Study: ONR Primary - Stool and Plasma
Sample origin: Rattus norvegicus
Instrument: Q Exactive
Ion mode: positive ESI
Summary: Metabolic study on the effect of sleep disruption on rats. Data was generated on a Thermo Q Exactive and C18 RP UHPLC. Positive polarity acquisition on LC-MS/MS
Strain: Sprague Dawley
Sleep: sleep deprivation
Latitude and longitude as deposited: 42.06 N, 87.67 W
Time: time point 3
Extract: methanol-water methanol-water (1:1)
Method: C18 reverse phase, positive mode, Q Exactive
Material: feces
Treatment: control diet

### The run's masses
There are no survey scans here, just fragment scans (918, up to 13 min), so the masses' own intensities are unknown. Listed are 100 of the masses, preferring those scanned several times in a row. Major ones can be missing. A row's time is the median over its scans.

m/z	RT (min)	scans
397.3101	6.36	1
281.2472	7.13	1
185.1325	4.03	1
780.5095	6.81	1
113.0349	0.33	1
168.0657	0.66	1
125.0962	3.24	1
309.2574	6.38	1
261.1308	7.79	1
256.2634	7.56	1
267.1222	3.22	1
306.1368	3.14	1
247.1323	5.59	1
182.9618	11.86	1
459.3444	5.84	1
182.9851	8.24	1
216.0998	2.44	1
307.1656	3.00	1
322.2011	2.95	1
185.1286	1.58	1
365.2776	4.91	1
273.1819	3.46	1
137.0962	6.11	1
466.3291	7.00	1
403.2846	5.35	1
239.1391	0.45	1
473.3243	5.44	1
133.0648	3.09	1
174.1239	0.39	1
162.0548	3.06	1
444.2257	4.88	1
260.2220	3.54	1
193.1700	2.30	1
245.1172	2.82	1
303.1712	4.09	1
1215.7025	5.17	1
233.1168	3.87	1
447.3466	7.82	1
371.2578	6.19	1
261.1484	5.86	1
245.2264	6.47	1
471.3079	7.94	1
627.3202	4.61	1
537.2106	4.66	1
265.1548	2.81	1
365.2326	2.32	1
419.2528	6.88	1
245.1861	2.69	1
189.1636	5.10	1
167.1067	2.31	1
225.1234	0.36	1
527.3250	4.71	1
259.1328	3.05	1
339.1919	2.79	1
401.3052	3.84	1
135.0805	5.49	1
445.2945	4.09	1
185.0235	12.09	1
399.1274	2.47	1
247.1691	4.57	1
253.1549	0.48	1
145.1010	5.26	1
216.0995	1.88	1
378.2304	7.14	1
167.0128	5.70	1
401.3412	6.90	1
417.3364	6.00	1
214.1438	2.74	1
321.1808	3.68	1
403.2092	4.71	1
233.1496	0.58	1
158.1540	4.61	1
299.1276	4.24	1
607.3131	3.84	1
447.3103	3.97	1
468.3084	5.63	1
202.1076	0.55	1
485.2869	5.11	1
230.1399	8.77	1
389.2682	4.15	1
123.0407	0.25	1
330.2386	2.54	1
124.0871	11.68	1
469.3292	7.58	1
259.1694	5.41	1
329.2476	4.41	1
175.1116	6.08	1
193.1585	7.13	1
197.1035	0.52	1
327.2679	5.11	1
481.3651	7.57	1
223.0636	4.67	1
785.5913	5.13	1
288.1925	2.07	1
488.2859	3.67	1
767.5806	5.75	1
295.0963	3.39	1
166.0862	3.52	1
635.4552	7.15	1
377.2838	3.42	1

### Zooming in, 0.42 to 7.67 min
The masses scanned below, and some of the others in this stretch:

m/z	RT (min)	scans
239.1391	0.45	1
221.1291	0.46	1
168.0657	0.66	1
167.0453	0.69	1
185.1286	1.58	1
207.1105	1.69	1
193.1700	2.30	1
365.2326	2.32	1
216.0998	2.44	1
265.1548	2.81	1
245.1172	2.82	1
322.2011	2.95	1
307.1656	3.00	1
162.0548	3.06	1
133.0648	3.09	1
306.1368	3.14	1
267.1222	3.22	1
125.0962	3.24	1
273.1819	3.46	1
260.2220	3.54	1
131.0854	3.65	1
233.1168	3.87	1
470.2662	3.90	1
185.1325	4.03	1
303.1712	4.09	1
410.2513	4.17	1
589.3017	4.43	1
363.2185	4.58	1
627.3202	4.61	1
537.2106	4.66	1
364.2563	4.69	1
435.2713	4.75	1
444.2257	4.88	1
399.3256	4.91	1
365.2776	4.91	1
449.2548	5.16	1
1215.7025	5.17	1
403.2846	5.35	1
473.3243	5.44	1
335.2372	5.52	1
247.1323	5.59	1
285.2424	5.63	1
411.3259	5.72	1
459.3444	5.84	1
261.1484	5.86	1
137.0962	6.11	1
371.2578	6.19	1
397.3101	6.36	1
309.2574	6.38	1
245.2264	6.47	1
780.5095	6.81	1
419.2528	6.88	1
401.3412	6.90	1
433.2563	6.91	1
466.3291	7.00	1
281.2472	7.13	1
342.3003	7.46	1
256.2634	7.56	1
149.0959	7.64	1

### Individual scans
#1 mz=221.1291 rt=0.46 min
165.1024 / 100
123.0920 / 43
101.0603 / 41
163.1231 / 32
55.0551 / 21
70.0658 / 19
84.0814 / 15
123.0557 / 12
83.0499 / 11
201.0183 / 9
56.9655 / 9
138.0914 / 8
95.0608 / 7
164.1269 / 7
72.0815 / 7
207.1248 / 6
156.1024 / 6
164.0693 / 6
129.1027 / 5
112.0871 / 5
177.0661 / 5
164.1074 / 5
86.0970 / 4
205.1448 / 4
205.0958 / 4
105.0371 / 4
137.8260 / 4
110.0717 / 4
C12H17N2O2+; most likely C12H16N2O2 as [M+H]+. No structure assigned. Estimated probability 0.70.
Peak assignments: 177.0661 = C9H9N2O2+ (C3H8 lost) | 165.1024 = C9H13N2O+ (C3H4O lost) | 164.1074 = C10H14NO+ (C2H3NO lost) | 163.1231 = C10H15N2+ (C2H2O2 lost) | 156.1024 = C8H14NO2+ (C4H3N lost) | 138.0914 = C8H12NO+ (C4H5NO lost) | 129.1027 = C6H13N2O+ (C6H4O lost) | 123.0920 = C7H11N2+ (C5H6O2 lost) | 123.0557 = C6H7N2O+ (C6H10O lost) | 101.0603 = C5H9O2+ | 95.0608 = C5H7N2+ | 86.0970 = C5H12N+ | 84.0814 = C5H10N+ | 83.0499 = C5H7O+ | 72.0815 = C4H10N+ | 70.0658 = C4H8N+ | 55.0551 = C4H7+

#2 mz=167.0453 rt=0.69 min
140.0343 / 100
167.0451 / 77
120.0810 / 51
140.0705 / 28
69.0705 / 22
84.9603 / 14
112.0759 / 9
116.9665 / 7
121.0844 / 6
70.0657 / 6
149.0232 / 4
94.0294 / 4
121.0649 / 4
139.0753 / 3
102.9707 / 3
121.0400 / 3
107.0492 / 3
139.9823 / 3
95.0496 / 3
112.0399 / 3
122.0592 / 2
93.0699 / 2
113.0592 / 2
C7H7N2O3+; most likely C7H6N2O3 as [M+H]+. No structure assigned.

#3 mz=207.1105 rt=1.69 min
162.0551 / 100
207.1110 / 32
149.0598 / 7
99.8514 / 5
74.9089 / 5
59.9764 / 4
Tentative composition C9H16N2NaO2+. This ion alone may not settle the call. Some main peaks are unassigned, so the spectrum may be mixed.

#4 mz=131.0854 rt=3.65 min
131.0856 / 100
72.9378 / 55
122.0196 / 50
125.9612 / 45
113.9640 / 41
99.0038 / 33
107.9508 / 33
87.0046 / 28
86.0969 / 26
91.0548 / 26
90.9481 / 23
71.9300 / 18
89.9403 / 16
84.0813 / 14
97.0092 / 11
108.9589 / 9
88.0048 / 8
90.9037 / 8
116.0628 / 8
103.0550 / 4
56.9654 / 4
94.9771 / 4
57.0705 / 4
Fragments with one fitting formula: 91.0548 C7H7+. Often a marker: 91.0548 (benzyl or tropylium); isomers are possible.

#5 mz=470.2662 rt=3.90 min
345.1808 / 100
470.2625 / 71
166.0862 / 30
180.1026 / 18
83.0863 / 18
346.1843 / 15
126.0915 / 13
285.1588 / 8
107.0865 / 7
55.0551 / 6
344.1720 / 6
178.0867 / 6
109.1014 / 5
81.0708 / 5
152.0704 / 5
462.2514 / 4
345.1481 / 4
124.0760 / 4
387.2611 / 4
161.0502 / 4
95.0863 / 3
Fragments with one fitting formula: 126.0915 C7H12NO+, 109.1014 C8H13+.

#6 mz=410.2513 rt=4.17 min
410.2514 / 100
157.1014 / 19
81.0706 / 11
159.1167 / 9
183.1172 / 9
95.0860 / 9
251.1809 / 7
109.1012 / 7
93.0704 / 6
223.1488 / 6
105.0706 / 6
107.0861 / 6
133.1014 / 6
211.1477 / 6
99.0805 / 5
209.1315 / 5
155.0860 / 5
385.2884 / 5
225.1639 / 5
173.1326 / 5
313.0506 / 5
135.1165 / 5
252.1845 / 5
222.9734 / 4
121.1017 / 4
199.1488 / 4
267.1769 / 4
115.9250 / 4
Fragments with one fitting formula: 173.1326 C13H17+, 159.1167 C12H15+, 157.1014 C12H13+, 155.0860 C12H11+, 133.1014 C10H13+, 121.1017 C9H13+, 109.1012 C8H13+, 107.0861 C8H11+, 99.0805 C6H11O+, 95.0860 C7H11+, 93.0704 C7H9+.

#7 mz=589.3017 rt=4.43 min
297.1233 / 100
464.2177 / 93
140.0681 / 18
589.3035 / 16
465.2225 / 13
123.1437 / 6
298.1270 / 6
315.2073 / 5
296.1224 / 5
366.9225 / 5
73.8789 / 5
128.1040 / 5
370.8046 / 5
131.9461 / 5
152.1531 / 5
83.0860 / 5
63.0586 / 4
C33H41N4O6+; most likely C33H40N4O6 as [M+H]+. No structure assigned. A better scan would help confirm this. Estimated probability 0.90.
Peak assignments: 589.3035 = C33H41N4O6+ precursor | 464.2177 = C26H30N3O5+ | 315.2073 = C19H27N2O2+ | 297.1233 = C17H17N2O3+ | 83.0860 = C6H11+

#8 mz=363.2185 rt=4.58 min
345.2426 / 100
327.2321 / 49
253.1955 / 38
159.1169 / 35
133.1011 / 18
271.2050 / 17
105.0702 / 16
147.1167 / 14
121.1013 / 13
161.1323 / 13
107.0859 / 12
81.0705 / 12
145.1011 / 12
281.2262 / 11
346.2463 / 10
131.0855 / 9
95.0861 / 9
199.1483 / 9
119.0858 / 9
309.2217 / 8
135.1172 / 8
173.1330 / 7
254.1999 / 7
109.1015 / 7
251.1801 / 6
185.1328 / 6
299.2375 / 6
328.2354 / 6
Fragments with one fitting formula: 173.1330 C13H17+, 161.1323 C12H17+, 159.1169 C12H15+, 147.1167 C11H15+, 145.1011 C11H13+, 135.1172 C10H15+, 133.1011 C10H13+, 131.0855 C10H11+, 121.1013 C9H13+, 119.0858 C9H11+, 109.1015 C8H13+, 107.0859 C8H11+, 105.0702 C8H9+, 95.0861 C7H11+.

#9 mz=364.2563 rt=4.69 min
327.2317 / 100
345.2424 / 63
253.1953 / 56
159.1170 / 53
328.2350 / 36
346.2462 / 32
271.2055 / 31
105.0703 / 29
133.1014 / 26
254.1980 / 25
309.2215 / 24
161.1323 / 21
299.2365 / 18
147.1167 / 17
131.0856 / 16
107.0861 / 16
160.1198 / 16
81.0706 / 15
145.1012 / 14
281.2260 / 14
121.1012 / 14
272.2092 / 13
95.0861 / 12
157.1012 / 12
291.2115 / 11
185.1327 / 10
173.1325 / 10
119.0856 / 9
C22H35O4+; most likely C22H34O4 as [M+H]+. No structure assigned. Estimated probability 0.79. Class: Steroids and steroid derivatives. What was isolated is the M+1 isotope of that ion.

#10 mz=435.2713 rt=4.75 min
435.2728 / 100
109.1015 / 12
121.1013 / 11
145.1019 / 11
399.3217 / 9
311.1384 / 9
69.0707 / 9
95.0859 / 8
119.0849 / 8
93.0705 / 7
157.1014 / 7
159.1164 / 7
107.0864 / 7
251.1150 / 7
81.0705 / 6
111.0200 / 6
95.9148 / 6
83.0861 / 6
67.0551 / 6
Tentative composition C23H40NaO6+. This ion alone may not settle the call. Estimated probability 0.76.
Peak assignments: 435.2728 = C23H40NaO6+ precursor | 159.1164 = C12H15+ | 157.1014 = C12H13+ | 145.1019 = C11H13+ | 121.1013 = C9H13+ | 119.0849 = C9H11+ | 109.1015 = C8H13+ | 107.0864 = C8H11+ | 95.0859 = C7H11+ | 93.0705 = C7H9+ | 83.0861 = C6H11+ | 81.0705 = C6H9+ | 69.0707 = C5H9+ | 67.0551 = C5H7+

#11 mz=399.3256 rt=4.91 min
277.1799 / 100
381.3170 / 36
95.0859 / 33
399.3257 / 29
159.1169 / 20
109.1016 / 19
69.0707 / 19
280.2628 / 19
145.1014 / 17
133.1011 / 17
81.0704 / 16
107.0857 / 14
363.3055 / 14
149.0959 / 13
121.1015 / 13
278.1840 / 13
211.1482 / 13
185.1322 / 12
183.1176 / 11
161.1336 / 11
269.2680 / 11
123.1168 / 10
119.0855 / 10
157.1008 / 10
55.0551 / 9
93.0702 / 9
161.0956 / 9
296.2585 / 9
The ion is C27H43O2+. Estimated probability 0.98. Class: Steroids and steroid derivatives.
Structure candidates for C27H42O2 [M+H]+, most likely first: CC(C)=CCCC(C)C1CCC2C3=CC=C4CC(O)CC(O)C4(C)C3CCC21C, p=0.17 | CC(C)=CCCC(C)C1CC(=O)C2=C3CCC4CC(O)CCC4(C)C3CCC21C, p=0.08 | CC(C)=CC=CC(C)C1CCC2C3C(O)C=C4CC(O)CCC4(C)C3CCC12C, p=0.04 | 9,10-seco-5,7,10(19),22-cholestatetraene-1,3-diol, C=C1C(=CC=C2CCCC3(C)C2CCC3C(C)C=CCC(C)C)CC(O)CC1O, p=0.04 | not listed, p=0.67
Peak assignments: 399.3257 = C27H43O2+ precursor | 363.3055 = C27H39+ (2 H2O lost) | 211.1482 = C16H19+ | 185.1322 = C14H17+ | 183.1176 = C14H15+ | 161.1336 = C12H17+ | 161.0956 = C11H13O+ | 159.1169 = C12H15+ | 157.1008 = C12H13+ | 149.0959 = C10H13O+ | 145.1014 = C11H13+ | 133.1011 = C10H13+ | 123.1168 = C9H15+ | 121.1015 = C9H13+ | 119.0855 = C9H11+ | 109.1016 = C8H13+ | 107.0857 = C8H11+ | 95.0859 = C7H11+ | 93.0702 = C7H9+ | 81.0704 = C6H9+ | 69.0707 = C5H9+ | 55.0551 = C4H7+

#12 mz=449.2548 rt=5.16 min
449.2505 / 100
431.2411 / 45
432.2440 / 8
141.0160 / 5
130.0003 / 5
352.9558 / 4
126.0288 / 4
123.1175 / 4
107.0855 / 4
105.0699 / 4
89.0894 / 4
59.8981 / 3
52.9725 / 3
Fragments with one fitting formula: 107.0855 C8H11+, 105.0699 C8H9+.

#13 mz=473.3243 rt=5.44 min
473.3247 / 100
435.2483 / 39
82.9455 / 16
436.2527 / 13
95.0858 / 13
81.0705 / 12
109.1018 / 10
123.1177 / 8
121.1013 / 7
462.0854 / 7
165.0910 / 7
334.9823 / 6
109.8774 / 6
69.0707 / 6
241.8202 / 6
Tentative composition C29H45O5+. A better scan would help confirm this.

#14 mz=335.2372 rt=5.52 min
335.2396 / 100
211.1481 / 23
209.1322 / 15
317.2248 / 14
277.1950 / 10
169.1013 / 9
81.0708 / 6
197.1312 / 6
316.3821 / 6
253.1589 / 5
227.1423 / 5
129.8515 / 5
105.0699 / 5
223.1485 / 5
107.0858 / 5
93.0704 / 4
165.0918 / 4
Fragments with one fitting formula: 169.1013 C13H13+, 107.0858 C8H11+, 105.0699 C8H9+, 93.0704 C7H9+.

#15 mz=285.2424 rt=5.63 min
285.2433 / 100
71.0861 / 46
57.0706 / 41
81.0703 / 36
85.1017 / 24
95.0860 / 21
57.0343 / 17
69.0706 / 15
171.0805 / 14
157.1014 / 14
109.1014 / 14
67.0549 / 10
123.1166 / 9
Tentatively the lipid MG 14:0 (C17H34O4, [M+H-H2O]+). Estimated probability 0.64.
Peak assignments: 285.2433 = C17H33O3+ precursor | 123.1166 = C9H15+ | 109.1014 = C8H13+ | 95.0860 = C7H11+ | 85.1017 = C6H13+ | 81.0703 = C6H9+ | 71.0861 = C5H11+ | 69.0706 = C5H9+ | 67.0549 = C5H7+ | 57.0706 = C4H9+ | 57.0343 = C3H5O+

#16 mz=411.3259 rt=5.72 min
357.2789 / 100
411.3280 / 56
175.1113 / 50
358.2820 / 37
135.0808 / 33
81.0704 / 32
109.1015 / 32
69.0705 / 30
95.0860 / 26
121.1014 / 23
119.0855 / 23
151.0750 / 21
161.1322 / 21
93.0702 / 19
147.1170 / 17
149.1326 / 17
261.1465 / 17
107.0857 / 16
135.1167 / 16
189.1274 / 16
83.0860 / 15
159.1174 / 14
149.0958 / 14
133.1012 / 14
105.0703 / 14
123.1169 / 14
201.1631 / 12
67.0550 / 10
Tentative composition C28H43O2+. Estimated probability 0.60.
Peak assignments: 411.3280 = C28H43O2+ precursor | 357.2789 = C24H37O2+ (C4H6 lost) | 201.1631 = C15H21+ | 189.1274 = C13H17O+ | 175.1113 = C12H15O+ | 161.1322 = C12H17+ | 159.1174 = C12H15+ | 151.0750 = C9H11O2+ | 149.1326 = C11H17+ | 149.0958 = C10H13O+ | 147.1170 = C11H15+ | 135.1167 = C10H15+ | 135.0808 = C9H11O+ | 133.1012 = C10H13+ | 123.1169 = C9H15+ | 121.1014 = C9H13+ | 119.0855 = C9H11+ | 109.1015 = C8H13+ | 107.0857 = C8H11+ | 105.0703 = C8H9+ | 95.0860 = C7H11+ | 93.0702 = C7H9+ | 83.0860 = C6H11+ | 81.0704 = C6H9+ | 69.0705 = C5H9+ | 67.0550 = C5H7+

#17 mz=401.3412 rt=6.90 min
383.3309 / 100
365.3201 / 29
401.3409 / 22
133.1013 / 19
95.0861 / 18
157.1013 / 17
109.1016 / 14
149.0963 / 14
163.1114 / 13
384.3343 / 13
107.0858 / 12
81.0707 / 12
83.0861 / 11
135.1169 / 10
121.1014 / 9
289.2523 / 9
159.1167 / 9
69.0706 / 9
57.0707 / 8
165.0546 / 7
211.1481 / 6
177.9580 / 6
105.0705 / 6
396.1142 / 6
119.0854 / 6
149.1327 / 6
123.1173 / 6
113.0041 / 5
[M+H]+ of C27H44O2; a weak lead is 7-Oxocholesterol, CC(C)CCCC(C)C1CCC2C3C(=O)C=C4CC(O)CCC4(C)C3CCC12C or something close to it. Estimated probability 0.53. Class: Steroids and steroid derivatives.
Structure candidates for C27H44O2 [M+H]+, most likely first: 7-Oxocholesterol, CC(C)CCCC(C)C1CCC2C3C(=O)C=C4CC(O)CCC4(C)C3CCC12C, p=0.14 | alfacalcidol, C=C1C(=CC=C2CCCC3(C)C2CCC3C(C)CCCC(C)C)CC(O)CC1O, p=0.12 | cholesta-5,7-dien-3beta,25-diol, CC(CCCC(C)(C)O)C1CCC2C3=CC=C4CC(O)CCC4(C)C3CCC21C, p=0.06 | C=C1CCC(O)CC1=CC=C1CC(O)CC2(C)C1CCC2C(C)CCCC(C)C, p=0.04 | cholesta-5,7-dien-3beta,4beta-diol, CC(C)CCCC(C)C1CCC2C3=CC=C4C(O)C(O)CCC4(C)C3CCC21C, p=0.04 | not listed, p=0.60
Peak assignments: 401.3409 = C27H45O2+ precursor | 383.3309 = C27H43O+ (H2O lost) | 365.3201 = C27H41+ (2 H2O lost) | 289.2523 = C20H33O+ | 211.1481 = C16H19+ | 163.1114 = C11H15O+ | 159.1167 = C12H15+ | 157.1013 = C12H13+ | 149.1327 = C11H17+ | 149.0963 = C10H13O+ | 135.1169 = C10H15+ | 133.1013 = C10H13+ | 123.1173 = C9H15+ | 121.1014 = C9H13+ | 119.0854 = C9H11+ | 109.1016 = C8H13+ | 107.0858 = C8H11+ | 105.0705 = C8H9+ | 95.0861 = C7H11+ | 83.0861 = C6H11+ | 81.0707 = C6H9+ | 69.0706 = C5H9+ | 57.0707 = C4H9+

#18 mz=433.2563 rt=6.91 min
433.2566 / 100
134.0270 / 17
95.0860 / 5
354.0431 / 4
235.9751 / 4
Tentative composition C23H38NaO6+. A better scan would help confirm this.

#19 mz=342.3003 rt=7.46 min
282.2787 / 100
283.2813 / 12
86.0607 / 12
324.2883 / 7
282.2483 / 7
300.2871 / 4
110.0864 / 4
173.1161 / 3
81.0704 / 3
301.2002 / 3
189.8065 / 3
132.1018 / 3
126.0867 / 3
C20H40NO3+; most likely C20H39NO3 as [M+H]+. No structure assigned. A better scan would help confirm this. Estimated probability 0.88.
Peak assignments: 282.2787 = C18H36NO+ (C2H4O2 lost) | 86.0607 = C4H8NO+

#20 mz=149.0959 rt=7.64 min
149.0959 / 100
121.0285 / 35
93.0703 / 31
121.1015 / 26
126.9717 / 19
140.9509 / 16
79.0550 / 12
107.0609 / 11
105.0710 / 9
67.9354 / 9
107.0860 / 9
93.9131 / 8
The ion is C10H13O+.

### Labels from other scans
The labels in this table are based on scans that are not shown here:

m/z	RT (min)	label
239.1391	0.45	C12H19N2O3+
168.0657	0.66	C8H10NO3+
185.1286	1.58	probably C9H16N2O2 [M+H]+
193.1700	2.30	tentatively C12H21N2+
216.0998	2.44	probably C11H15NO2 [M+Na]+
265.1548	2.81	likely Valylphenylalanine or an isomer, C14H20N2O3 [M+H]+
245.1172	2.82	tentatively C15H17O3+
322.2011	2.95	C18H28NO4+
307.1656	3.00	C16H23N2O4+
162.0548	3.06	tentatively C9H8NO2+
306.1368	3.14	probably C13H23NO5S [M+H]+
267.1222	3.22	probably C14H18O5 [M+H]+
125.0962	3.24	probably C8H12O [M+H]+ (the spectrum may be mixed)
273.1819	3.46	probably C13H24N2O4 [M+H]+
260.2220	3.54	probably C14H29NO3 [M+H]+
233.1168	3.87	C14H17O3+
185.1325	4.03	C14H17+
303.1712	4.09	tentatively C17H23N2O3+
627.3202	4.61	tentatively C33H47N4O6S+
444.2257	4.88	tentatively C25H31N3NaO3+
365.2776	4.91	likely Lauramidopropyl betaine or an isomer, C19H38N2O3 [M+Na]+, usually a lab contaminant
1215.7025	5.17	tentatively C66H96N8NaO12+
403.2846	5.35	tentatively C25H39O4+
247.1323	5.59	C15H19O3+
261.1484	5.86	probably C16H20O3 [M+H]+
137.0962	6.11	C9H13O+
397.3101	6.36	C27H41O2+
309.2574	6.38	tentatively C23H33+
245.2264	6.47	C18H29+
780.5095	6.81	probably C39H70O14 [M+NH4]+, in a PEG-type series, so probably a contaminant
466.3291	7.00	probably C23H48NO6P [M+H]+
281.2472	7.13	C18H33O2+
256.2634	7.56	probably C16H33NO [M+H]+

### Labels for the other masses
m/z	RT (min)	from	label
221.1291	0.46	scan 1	probably C12H16N2O2 [M+H]+
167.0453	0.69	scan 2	probably C7H6N2O3 [M+H]+
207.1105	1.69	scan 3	tentatively C9H16N2NaO2+ (the spectrum may be mixed)
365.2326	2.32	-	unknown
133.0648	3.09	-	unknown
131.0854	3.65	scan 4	unknown
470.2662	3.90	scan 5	unknown
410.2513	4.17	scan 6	unknown
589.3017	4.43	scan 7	probably C33H40N4O6 [M+H]+
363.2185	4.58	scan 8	unknown
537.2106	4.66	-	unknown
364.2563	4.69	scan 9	perhaps an isotope peak of C22H35O4+
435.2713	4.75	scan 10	tentatively C23H40NaO6+
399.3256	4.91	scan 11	C27H43O2+
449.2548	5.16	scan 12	unknown
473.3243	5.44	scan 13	tentatively C29H45O5+
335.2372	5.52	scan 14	unknown
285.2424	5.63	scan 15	tentatively MG 14:0, C17H34O4 [M+H-H2O]+
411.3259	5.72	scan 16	tentatively C28H43O2+
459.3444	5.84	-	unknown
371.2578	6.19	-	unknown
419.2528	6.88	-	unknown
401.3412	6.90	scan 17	tentatively 7-Oxocholesterol or an isomer, C27H44O2 [M+H]+
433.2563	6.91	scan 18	tentatively C23H38NaO6+
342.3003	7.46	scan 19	probably C20H39NO3 [M+H]+
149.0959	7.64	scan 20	probably C10H13O+